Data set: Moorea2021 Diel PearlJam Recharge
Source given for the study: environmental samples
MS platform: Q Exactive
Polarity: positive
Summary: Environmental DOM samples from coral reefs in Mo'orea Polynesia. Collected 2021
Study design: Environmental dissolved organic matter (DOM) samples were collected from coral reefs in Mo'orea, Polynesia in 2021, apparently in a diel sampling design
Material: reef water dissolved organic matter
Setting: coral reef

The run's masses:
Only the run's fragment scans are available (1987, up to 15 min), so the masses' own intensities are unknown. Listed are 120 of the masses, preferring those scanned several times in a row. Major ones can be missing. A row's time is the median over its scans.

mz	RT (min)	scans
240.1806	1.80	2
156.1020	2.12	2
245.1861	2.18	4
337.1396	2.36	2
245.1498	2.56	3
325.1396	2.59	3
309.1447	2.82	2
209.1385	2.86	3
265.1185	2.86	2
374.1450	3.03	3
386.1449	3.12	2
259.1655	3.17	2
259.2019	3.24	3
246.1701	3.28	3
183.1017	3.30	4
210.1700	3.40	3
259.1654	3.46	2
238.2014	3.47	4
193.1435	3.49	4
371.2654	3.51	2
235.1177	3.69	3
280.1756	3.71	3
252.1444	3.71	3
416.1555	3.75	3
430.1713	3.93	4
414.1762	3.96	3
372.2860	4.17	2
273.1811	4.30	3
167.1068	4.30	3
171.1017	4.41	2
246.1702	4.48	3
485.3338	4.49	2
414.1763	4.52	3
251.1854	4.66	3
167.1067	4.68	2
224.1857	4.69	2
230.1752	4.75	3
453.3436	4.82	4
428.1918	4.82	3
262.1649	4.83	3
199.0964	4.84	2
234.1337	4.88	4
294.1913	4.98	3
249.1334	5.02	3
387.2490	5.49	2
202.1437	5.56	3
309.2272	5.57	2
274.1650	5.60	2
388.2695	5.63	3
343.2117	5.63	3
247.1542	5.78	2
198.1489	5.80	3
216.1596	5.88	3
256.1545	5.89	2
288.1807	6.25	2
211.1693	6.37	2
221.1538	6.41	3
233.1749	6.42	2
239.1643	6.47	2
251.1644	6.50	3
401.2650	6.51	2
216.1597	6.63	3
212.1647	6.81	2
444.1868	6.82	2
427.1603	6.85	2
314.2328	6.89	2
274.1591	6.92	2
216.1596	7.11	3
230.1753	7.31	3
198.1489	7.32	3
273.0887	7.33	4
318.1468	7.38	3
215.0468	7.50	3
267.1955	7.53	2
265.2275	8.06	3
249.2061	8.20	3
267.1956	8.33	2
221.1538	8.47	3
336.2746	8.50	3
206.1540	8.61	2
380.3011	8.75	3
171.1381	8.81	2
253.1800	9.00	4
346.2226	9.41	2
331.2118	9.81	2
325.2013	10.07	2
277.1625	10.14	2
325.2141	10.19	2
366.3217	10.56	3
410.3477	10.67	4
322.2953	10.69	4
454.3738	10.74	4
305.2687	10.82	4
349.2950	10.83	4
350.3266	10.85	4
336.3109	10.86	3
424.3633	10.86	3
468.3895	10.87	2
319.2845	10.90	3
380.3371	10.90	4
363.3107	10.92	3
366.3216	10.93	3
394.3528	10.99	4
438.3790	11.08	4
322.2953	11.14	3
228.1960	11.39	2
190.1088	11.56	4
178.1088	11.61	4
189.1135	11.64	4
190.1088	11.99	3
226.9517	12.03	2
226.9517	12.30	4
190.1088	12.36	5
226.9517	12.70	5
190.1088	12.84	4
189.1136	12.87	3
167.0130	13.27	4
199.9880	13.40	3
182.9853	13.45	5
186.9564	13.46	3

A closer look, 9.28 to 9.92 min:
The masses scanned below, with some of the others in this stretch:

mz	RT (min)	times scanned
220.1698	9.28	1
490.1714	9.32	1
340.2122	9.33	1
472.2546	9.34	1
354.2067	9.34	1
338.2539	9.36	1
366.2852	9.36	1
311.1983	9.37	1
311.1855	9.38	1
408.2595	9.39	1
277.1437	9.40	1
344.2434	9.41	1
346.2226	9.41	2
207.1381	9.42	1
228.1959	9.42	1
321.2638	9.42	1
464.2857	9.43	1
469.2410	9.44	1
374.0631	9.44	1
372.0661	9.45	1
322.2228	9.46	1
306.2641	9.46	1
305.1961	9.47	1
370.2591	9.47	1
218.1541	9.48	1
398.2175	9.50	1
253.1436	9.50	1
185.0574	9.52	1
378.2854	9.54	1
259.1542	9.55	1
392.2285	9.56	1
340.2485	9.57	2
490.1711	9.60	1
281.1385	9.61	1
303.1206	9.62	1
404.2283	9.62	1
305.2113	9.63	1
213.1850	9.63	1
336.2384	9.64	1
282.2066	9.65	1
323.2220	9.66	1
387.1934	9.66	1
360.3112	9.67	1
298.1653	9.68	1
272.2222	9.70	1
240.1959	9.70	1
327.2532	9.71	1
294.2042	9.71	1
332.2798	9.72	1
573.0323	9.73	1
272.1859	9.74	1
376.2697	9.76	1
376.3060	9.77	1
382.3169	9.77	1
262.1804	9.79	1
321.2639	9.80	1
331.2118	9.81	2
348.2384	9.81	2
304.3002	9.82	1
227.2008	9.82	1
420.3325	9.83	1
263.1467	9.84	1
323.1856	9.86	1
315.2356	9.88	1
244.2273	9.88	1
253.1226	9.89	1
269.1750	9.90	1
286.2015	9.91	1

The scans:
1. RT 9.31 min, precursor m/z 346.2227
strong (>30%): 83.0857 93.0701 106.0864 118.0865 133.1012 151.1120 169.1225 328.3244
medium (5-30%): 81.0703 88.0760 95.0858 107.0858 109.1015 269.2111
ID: Ion formula C17H32NO6+; adduct and structure open. Another ion of the same compound would help confirm this.
Peaks: 81.0703 C6H9+; 83.0857 C6H11+; 88.0760 C4H10NO+; 93.0701 C7H9+; 95.0858 C7H11+; 106.0864 C4H12NO2+; 107.0858 C8H11+; 109.1015 C8H13+; 118.0865 C5H12NO2+; 133.1012 C10H13+; 151.1120 C10H15O+; 169.1225 C10H17O2+; 269.2111 C16H29O3+ (loss of CH3NO3)

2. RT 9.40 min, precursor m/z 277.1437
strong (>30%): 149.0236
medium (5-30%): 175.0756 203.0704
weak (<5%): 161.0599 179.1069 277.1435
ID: Ion formula C16H21O4+; adduct and structure open.
Peaks: 149.0236 C8H5O3+; 175.0756 C11H11O2+; 203.0704 C12H11O3+ (loss of C4H10O); 277.1435 C16H21O4+ (precursor)

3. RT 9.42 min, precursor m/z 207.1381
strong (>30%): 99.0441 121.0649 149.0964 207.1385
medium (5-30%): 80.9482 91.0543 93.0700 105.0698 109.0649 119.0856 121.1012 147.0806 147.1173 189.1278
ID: Ion formula C13H19O2+; adduct and structure open.
Peaks: 91.0543 C7H7+; 93.0700 C7H9+; 99.0441 C5H7O2+; 105.0698 C8H9+; 109.0649 C7H9O+ (loss of C6H10O); 119.0856 C9H11+ (loss of C4H8O2); 121.0649 C8H9O+ (loss of C5H10O); 121.1012 C9H13+ (loss of C4H6O2); 147.0806 C10H11O+ (loss of C3H8O); 147.1173 C11H15+ (loss of C2H4O2); 149.0964 C10H13O+ (loss of C3H6O); 189.1278 C13H17O+ (loss of H2O); 207.1385 C13H19O2+ (precursor)

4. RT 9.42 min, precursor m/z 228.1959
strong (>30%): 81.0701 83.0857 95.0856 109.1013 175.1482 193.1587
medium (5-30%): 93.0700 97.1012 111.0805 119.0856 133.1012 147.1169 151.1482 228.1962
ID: Ion formula C13H26NO2+; adduct and structure open. Class: Fatty Acyls.
Peaks: 81.0701 C6H9+; 83.0857 C6H11+; 93.0700 C7H9+; 95.0856 C7H11+; 97.1012 C7H13+; 109.1013 C8H13+; 111.0805 C7H11O+; 119.0856 C9H11+; 133.1012 C10H13+; 147.1169 C11H15+; 151.1482 C11H19+ (loss of C2H7NO2); 175.1482 C13H19+ (loss of 2 H2O + NH3); 193.1587 C13H21O+ (loss of H2O + NH3); 228.1962 C13H26NO2+ (precursor)

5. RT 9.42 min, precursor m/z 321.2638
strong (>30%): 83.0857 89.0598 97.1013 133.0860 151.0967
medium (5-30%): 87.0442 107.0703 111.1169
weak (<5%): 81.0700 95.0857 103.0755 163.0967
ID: Ion C17H37O5+, likely [M+H]+ of C17H36O5; structure open.
Peaks: 83.0857 C6H11+; 87.0442 C4H7O2+; 97.1013 C7H13+; 107.0703 C4H11O3+; 111.1169 C8H15+; 151.0967 C6H15O4+
Possible structures for C17H36O5 [M+H]+ (probability): 11-[2-[2-(2-hydroxyethoxy)ethoxy]ethoxy]undecan-1-ol, OCCCCCCCCCCCOCCOCCOCCO, p=6%; 1-[2-[2-(2-hydroxyethoxy)ethoxy]ethoxy]undecan-2-ol, CCCCCCCCCC(O)COCCOCCOCCO, p=5%; none of these, p=89%

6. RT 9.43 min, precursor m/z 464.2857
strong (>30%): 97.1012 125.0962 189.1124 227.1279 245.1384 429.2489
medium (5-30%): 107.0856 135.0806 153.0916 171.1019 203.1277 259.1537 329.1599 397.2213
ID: Ion C22H42NO9+, likely [M+NH4]+ of C22H38O9; structure open.
Peaks: 97.1012 C7H13+; 107.0856 C8H11+; 125.0962 C8H13O+; 135.0806 C9H11O+; 153.0916 C9H13O2+; 171.1019 C9H15O3+; 189.1124 C9H17O4+; 203.1277 C10H19O4+; 227.1279 C12H19O4+; 245.1384 C12H21O5+; 259.1537 C13H23O5+; 397.2213 C21H33O7+; 429.2489 C22H37O8+ (loss of H2O + NH3)
Possible structures for C22H38O9 [M+NH4]+ (probability): COC(=O)CCCCCCCC(=O)OCC(O)COC(=O)CCCCCCCC(=O)O (in silico), p=5%; COC(=O)CCCCCCCC(=O)OC(CO)COC(=O)CCCCCCCC(=O)O (in silico), p=4%; COC(=O)CCCCCCCC(=O)OCC(CO)OC(=O)CCCCCCCC(=O)O (in silico), p=4%; none of these, p=87%

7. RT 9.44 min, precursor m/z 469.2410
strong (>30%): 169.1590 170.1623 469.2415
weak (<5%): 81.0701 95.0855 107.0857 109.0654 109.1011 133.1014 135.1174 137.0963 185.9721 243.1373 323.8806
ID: Comes out with scan 6, and the two masses fit one molecule, C22H38O9, as [M+NH4]+ there and [M+Na]+ here. The ion is then C22H38NaO9+.
Peaks: 81.0701 C6H9+; 95.0855 C7H11+; 107.0857 C8H11+; 109.0654 C7H9O+; 109.1011 C8H13+; 133.1014 C10H13+; 135.1174 C10H15+; 137.0963 C9H13O+; 169.1590 C11H21O+; 469.2415 C22H38NaO9+ (precursor)

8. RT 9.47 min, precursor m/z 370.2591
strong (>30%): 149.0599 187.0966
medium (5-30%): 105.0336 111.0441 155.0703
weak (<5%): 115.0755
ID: Ion formula C20H36NO5+; adduct and structure open. Class: Benzene and substituted derivatives.
Peaks: 105.0336 C7H5O+; 111.0441 C6H7O2+; 149.0599 C9H9O2+; 155.0703 C8H11O3+; 187.0966 C9H15O4+

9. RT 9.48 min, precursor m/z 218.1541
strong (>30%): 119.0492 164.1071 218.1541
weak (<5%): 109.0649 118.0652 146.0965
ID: Ion C14H20NO+, likely [M+H]+ of C14H19NO; structure open.
Peaks: 119.0492 C8H7O+ (loss of C6H13N); 146.0965 C10H12N+ (loss of C4H8O); 164.1071 C10H14NO+ (loss of C4H6); 218.1541 C14H20NO+ (precursor)

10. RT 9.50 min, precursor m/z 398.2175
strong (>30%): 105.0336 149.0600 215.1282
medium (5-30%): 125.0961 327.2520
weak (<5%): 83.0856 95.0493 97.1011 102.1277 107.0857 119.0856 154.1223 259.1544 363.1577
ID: Ion C20H32NO7+, likely [M+NH4]+ of C20H28O7; structure open.
Peaks: 105.0336 C7H5O+; 125.0961 C8H13O+; 149.0600 C9H9O2+; 215.1282 C11H19O4+; 259.1544 C13H23O5+
Possible structures for C20H28O7 [M+NH4]+ (probability): O=C(O)CCCCCCCC(=O)OCCOCCOC(=O)c1ccccc1 (in silico), p=16%; none of these, p=84%

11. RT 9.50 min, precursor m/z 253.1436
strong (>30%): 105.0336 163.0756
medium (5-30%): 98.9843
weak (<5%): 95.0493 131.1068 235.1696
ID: Ion C14H21O4+, likely [M+H]+ of C14H20O4; structure open.
Peaks: 105.0336 C7H5O+; 163.0756 C10H11O2+ (loss of C4H10O2)
Possible structures for C14H20O4 [M+H]+ (probability): 1-(1-methoxypropan-2-yloxy)propan-2-yl benzoate, COCC(C)OCC(C)OC(=O)c1ccccc1, p=9%; 3-(3-methoxypropoxy)propyl benzoate, COCCCOCCCOC(=O)c1ccccc1, p=7%; 2-(2-methoxypropoxy)propyl benzoate, COC(C)COC(C)COC(=O)c1ccccc1, p=5%; none of these, p=79%

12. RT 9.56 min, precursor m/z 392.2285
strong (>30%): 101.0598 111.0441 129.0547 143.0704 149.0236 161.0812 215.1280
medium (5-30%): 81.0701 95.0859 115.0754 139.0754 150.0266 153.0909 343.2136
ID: Ion C18H34NO8+, likely [M+NH4]+ of C18H30O8; structure open.
Peaks: 81.0701 C6H9+; 95.0859 C7H11+; 101.0598 C5H9O2+; 111.0441 C6H7O2+; 115.0754 C6H11O2+; 129.0547 C6H9O3+; 139.0754 C8H11O2+; 143.0704 C7H11O3+; 149.0236 C8H5O3+; 153.0909 C9H13O2+; 161.0812 C7H13O4+; 215.1280 C11H19O4+

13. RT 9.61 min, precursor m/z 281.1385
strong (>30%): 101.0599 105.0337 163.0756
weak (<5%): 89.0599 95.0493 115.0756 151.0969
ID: Ion C15H21O5+, likely [M+H]+ of C15H20O5; structure open.
Peaks: 101.0599 C5H9O2+; 105.0337 C7H5O+; 163.0756 C10H11O2+

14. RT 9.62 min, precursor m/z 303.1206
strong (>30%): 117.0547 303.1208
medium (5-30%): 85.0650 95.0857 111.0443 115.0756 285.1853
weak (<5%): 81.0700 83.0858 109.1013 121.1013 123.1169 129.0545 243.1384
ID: Elutes with scan 13, and together they fit one molecule, C15H20O5, as [M+H]+ there and [M+Na]+ here. So this ion is probably C15H20NaO5+.
Peaks: 81.0700 C6H9+; 83.0858 C6H11+; 85.0650 C5H9O+; 95.0857 C7H11+; 109.1013 C8H13+; 111.0443 C6H7O2+; 115.0756 C6H11O2+; 117.0547 C5H9O3+; 121.1013 C9H13+; 123.1169 C9H15+; 129.0545 C6H9O3+; 303.1208 C15H20NaO5+ (precursor)

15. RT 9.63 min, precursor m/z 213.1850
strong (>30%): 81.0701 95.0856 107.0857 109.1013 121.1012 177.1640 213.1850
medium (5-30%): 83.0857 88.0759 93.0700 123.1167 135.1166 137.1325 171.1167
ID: Ion formula C13H25O2+; adduct and structure open.
Peaks: 81.0701 C6H9+; 83.0857 C6H11+; 93.0700 C7H9+; 95.0856 C7H11+; 107.0857 C8H11+; 109.1013 C8H13+; 123.1167 C9H15+ (loss of C4H10O2); 135.1166 C10H15+; 137.1325 C10H17+ (loss of C3H8O2); 177.1640 C13H21+ (loss of 2 H2O); 213.1850 C13H25O2+ (precursor)

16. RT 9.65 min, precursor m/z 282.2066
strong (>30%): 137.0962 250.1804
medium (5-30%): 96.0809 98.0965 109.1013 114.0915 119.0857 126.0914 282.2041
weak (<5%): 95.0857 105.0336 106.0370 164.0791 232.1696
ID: Ion formula C16H28NO3+; adduct and structure open.
Peaks: 96.0809 C6H10N+; 98.0965 C6H12N+; 109.1013 C8H13+; 114.0915 C6H12NO+; 119.0857 C9H11+; 126.0914 C7H12NO+; 137.0962 C9H13O+; 250.1804 C15H24NO2+ (loss of CH4O); 282.2041 C16H28NO3+ (precursor)

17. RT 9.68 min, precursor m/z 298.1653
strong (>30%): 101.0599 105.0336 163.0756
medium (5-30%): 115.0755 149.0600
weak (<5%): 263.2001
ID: Appears at about the same time as scan 13, and the two masses fit one molecule, C15H20O5, as [M+H]+ there and [M+NH4]+ here. That would make the ion C15H24NO5+.
Peaks: 101.0599 C5H9O2+; 105.0336 C7H5O+; 115.0755 C6H11O2+; 149.0600 C9H9O2+; 163.0756 C10H11O2+

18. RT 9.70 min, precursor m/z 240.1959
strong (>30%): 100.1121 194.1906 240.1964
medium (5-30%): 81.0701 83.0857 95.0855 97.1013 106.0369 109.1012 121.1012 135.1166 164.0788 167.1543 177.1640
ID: Ion formula C14H26NO2+; adduct and structure open.
Peaks: 81.0701 C6H9+; 83.0857 C6H11+; 95.0855 C7H11+; 97.1013 C7H13+; 100.1121 C6H14N+; 109.1012 C8H13+; 121.1012 C9H13+; 135.1166 C10H15+; 177.1640 C13H21+ (loss of CH5NO2); 194.1906 C13H24N+ (loss of CH2O2); 240.1964 C14H26NO2+ (precursor)

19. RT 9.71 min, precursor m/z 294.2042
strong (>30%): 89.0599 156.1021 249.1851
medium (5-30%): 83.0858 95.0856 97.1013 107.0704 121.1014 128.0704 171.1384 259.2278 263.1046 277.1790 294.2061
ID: Ion formula C15H29NNaO3+; adduct and structure open. Another ion of the same compound would help confirm this.
Peaks: 83.0858 C6H11+; 95.0856 C7H11+; 97.1013 C7H13+; 107.0704 C4H11O3+; 121.1014 C9H13+; 128.0704 C6H10NO2+; 156.1021 C8H14NO2+; 171.1384 C10H19O2+; 294.2061 C15H29NNaO3+ (precursor)

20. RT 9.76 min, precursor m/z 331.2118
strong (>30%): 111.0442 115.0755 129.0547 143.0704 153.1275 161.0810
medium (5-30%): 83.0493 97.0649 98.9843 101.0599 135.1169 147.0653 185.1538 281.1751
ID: Ion formula C17H31O6+; adduct and structure open. Class: Fatty Acyls.
Peaks: 83.0493 C5H7O+; 97.0649 C6H9O+; 101.0599 C5H9O2+; 111.0442 C6H7O2+; 115.0755 C6H11O2+; 129.0547 C6H9O3+; 135.1169 C10H15+; 143.0704 C7H11O3+; 147.0653 C6H11O4+; 153.1275 C10H17O+; 161.0810 C7H13O4+; 185.1538 C11H21O2+; 281.1751 C16H25O4+

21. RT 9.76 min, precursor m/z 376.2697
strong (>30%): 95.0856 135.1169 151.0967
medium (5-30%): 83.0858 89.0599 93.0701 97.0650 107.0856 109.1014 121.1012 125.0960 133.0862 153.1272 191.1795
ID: Ion C19H38NO6+, likely [M+NH4]+ of C19H34O6; structure open.
Peaks: 83.0858 C6H11+; 89.0599 C4H9O2+; 93.0701 C7H9+; 95.0856 C7H11+; 97.0650 C6H9O+; 107.0856 C8H11+; 109.1014 C8H13+; 121.1012 C9H13+; 125.0960 C8H13O+; 133.0862 C6H13O3+; 135.1169 C10H15+; 151.0967 C6H15O4+; 153.1272 C10H17O+; 191.1795 C14H23+

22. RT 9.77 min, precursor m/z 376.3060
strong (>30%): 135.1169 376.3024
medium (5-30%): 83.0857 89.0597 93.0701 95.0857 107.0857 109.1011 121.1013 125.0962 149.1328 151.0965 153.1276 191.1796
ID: Ion C20H42NO5+, likely [M+NH4]+ of C20H38O5; structure open.
Peaks: 83.0857 C6H11+; 93.0701 C7H9+; 95.0857 C7H11+; 107.0857 C8H11+; 109.1011 C8H13+; 121.1013 C9H13+; 125.0962 C8H13O+; 135.1169 C10H15+; 149.1328 C11H17+; 151.0965 C6H15O4+; 153.1276 C10H17O+; 191.1796 C14H23+; 376.3024 C20H42NO5+ (precursor)

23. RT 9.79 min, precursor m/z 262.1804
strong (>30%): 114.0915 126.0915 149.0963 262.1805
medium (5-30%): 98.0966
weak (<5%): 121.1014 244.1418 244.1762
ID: Ion formula C16H24NO2+; adduct and structure open.
Peaks: 98.0966 C6H12N+; 114.0915 C6H12NO+; 126.0915 C7H12NO+; 149.0963 C10H13O+; 262.1805 C16H24NO2+ (precursor)

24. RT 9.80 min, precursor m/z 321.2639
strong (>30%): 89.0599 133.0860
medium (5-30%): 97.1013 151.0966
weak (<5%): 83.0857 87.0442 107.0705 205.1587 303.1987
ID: Ion C17H37O5+, likely [M+H]+ of C17H36O5; structure open.
Peaks: 83.0857 C6H11+; 87.0442 C4H7O2+; 97.1013 C7H13+; 151.0966 C6H15O4+
Possible structures for C17H36O5 [M+H]+ (probability): 11-[2-[2-(2-hydroxyethoxy)ethoxy]ethoxy]undecan-1-ol, OCCCCCCCCCCCOCCOCCOCCO, p=6%; 1-[2-[2-(2-hydroxyethoxy)ethoxy]ethoxy]undecan-2-ol, CCCCCCCCCC(O)COCCOCCOCCO, p=5%; none of these, p=89%

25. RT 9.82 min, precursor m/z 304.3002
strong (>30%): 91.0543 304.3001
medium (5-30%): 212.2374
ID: Ion formula C21H38N+; adduct and structure open. Class: Benzene and substituted derivatives.
Peaks: 91.0543 C7H7+; 212.2374 C14H30N+ (loss of C7H8); 304.3001 C21H38N+ (precursor)

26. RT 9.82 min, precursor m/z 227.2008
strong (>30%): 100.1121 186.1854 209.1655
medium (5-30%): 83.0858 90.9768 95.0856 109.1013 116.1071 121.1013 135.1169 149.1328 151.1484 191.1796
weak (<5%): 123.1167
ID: Ion formula C14H27O2+; adduct and structure open. This scan alone may not settle the call. Some main peaks are unassigned, so the spectrum may be mixed.

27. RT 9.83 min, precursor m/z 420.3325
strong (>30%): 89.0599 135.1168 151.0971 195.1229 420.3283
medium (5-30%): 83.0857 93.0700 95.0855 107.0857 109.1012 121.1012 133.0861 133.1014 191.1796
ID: Tentative formulas, best first: C22H46NO6+, score 0.80. Assuming C22H46NO6+: fragment formulas: 195.1229 C8H19O5+, 191.1796 C14H23+, 151.0971 C6H15O4+, 135.1168 C10H15+, 133.1014 C10H13+, 121.1012 C9H13+, 109.1012 C8H13+, 107.0857 C8H11+, 95.0855 C7H11+, 93.0700 C7H9+, 83.0857 C6H11+.

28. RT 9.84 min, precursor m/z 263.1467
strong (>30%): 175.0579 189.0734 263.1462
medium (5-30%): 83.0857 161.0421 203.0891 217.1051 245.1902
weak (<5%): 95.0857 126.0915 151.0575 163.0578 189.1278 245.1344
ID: Ion C16H23OS+, likely [M+H]+ of C16H22OS; structure open.
Peaks: 83.0857 C6H11+; 95.0857 C7H11+; 151.0575 C9H11S+; 161.0421 C10H9S+; 163.0578 C10H11S+; 175.0579 C11H11S+ (loss of C5H12O); 189.0734 C12H13S+ (loss of C4H10O); 189.1278 C13H17O+ (loss of C3H6S); 203.0891 C13H15S+ (loss of C3H8O); 217.1051 C14H17S+ (loss of C2H6O); 263.1462 C16H23OS+ (precursor)
Possible structures for C16H22OS [M+H]+ (probability): CC1(C)CCCC2(C)c3ccccc3S(=O)CC12 (in silico), p=11%; none of these, p=89%

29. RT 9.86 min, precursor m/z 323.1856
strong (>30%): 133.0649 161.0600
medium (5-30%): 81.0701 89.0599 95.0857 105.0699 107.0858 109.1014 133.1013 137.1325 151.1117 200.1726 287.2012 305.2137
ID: Ion C18H27O5+, likely [M+H]+ of C18H26O5; structure open.
Peaks: 81.0701 C6H9+; 95.0857 C7H11+; 105.0699 C8H9+; 107.0858 C8H11+; 109.1014 C8H13+; 133.0649 C9H9O+; 133.1013 C10H13+; 137.1325 C10H17+; 151.1117 C10H15O+; 161.0600 C10H9O2+

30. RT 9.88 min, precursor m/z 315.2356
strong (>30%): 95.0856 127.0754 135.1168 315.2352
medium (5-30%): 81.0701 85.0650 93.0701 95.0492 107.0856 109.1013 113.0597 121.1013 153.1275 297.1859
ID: Level 4: C18H34O2S | [M+H]+.
Peaks: 81.0701 C6H9+; 85.0650 C5H9O+; 93.0701 C7H9+; 95.0492 C6H7O+; 95.0856 C7H11+; 107.0856 C8H11+; 109.1013 C8H13+; 113.0597 C6H9O2+; 121.1013 C9H13+; 127.0754 C7H11O2+; 135.1168 C10H15+; 153.1275 C10H17O+; 315.2352 C18H35O2S+ (precursor)

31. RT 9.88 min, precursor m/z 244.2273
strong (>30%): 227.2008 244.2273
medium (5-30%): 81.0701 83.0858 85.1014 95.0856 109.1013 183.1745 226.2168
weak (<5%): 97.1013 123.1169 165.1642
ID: Tentatively N-lauroylethanolamine, CCCCCCCCCCCC(=O)NCCO or a related isomer (C14H29NO2, [M+H]+). Class: Organonitrogen compounds.
Peaks: 81.0701 C6H9+; 83.0858 C6H11+; 85.1014 C6H13+; 95.0856 C7H11+; 97.1013 C7H13+; 109.1013 C8H13+; 123.1169 C9H15+; 183.1745 C12H23O+ (loss of C2H7NO); 226.2168 C14H28NO+ (loss of H2O); 227.2008 C14H27O2+ (loss of NH3); 244.2273 C14H30NO2+ (precursor)

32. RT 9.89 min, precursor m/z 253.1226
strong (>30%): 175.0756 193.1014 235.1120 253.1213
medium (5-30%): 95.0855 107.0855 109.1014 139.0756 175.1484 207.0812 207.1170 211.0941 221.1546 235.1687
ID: Ion formula C17H17O2+; adduct and structure open. This scan alone may not settle the call.
Peaks: 95.0855 C7H11+; 107.0855 C8H11+; 139.0756 C8H11O2+; 175.0756 C11H11O2+ (loss of C6H6); 193.1014 C15H13+ (loss of C2H4O2); 207.0812 C15H11O+ (loss of C2H6O); 207.1170 C16H15+ (loss of CH2O2); 235.1120 C17H15O+ (loss of H2O); 253.1213 C17H17O2+ (precursor)

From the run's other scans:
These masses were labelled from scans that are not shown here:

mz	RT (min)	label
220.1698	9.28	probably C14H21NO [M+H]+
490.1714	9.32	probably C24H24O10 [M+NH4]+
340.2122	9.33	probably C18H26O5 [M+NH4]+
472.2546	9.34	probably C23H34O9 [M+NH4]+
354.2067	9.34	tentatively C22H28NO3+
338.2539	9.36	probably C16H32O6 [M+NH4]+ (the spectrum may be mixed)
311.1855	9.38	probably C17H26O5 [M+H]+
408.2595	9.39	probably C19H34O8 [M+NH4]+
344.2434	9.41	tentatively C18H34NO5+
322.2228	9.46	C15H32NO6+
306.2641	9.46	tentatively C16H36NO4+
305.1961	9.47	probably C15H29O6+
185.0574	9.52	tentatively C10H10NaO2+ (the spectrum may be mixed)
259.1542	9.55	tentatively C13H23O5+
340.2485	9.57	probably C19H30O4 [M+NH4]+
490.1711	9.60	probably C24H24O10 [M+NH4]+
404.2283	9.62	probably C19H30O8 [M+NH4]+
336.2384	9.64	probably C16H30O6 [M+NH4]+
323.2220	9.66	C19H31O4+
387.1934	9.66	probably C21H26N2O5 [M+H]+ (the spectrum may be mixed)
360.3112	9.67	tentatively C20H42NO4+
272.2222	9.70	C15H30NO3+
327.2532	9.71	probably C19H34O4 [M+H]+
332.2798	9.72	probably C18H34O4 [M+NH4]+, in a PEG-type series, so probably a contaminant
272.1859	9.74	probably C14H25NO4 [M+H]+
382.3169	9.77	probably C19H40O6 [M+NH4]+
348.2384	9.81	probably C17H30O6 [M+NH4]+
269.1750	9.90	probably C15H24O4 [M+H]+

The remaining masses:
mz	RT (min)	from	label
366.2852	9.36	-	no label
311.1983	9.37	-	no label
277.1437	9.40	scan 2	C16H21O4+
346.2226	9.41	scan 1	probably C17H32NO6+
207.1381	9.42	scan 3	C13H19O2+
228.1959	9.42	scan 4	C13H26NO2+
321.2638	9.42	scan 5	probably C17H36O5 [M+H]+
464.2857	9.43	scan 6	probably C22H38O9 [M+NH4]+
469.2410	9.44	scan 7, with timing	probably [M+Na]+ of the molecule that gives 464.2857 (C22H38O9)
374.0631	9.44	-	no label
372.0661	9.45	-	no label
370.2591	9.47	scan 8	C20H36NO5+
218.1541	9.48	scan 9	probably C14H19NO [M+H]+
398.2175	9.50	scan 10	probably C20H28O7 [M+NH4]+
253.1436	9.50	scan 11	probably C14H20O4 [M+H]+
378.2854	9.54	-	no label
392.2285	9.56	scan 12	probably C18H30O8 [M+NH4]+
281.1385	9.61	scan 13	probably C15H20O5 [M+H]+
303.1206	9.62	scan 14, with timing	probably [M+Na]+ of the molecule that gives 281.1385 (C15H20O5)
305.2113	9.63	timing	probably [M+H-H2O]+ of the molecule that gives 340.2485 (C19H30O4)
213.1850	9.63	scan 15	C13H25O2+
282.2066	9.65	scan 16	C16H28NO3+
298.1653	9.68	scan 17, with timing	probably [M+NH4]+ of the molecule that gives 281.1385 (C15H20O5)
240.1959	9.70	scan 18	C14H26NO2+
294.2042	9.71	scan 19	probably C15H29NNaO3+
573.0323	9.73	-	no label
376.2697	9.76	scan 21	probably C19H34O6 [M+NH4]+
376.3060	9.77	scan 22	probably C20H38O5 [M+NH4]+, in a PEG-type series, so probably a contaminant
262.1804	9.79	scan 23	C16H24NO2+
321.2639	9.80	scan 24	probably C17H36O5 [M+H]+
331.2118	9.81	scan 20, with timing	probably [M+H]+ of the molecule that gives 348.2384 (C17H30O6)
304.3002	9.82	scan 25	C21H38N+
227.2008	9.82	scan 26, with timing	probably [M+H-NH3]+ of the molecule that gives 244.2273 (tentatively N-lauroylethanolamine or an isomer), though it lies in a PEG-type series
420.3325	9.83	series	likely a PEG-type polymer or detergent, in a series 44.026 Da apart in neutral mass
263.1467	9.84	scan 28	probably C16H22OS [M+H]+
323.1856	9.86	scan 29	probably C18H26O5 [M+H]+
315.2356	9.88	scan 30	probably C18H34O2S [M+H]+
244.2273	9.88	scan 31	tentatively N-lauroylethanolamine or an isomer, C14H29NO2 [M+H]+, though it lies in a PEG-type series
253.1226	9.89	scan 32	probably C17H17O2+
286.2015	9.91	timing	probably [M+NH4]+ of the molecule that gives 269.1750 (C15H24O4)

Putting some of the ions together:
- At 9.43 min, 2 masses probably come from one molecule, C22H38O9: 464.2857 [M+NH4]+ and 469.2410 [M+Na]+.
- At 9.57 min, 2 masses probably come from one molecule, C19H30O4: 340.2485 [M+NH4]+ and 305.2113 [M+H-H2O]+.
- At 9.61 min, 3 masses probably come from one molecule, C15H20O5: 281.1385 [M+H]+, 303.1206 [M+Na]+ and 298.1653 [M+NH4]+.
- At 9.81 min, 2 masses probably come from one molecule, C17H30O6: 348.2384 [M+NH4]+ and 331.2118 [M+H]+.
- At 9.88 min, 2 masses probably come from one molecule, tentatively N-lauroylethanolamine or an isomer (C14H29NO2), though it lies in a PEG-type series: 244.2273 [M+H]+ and 227.2008 [M+H-NH3]+.
- At 9.90 min, 2 masses probably come from one molecule, C15H24O4: 269.1750 [M+H]+ and 286.2015 [M+NH4]+.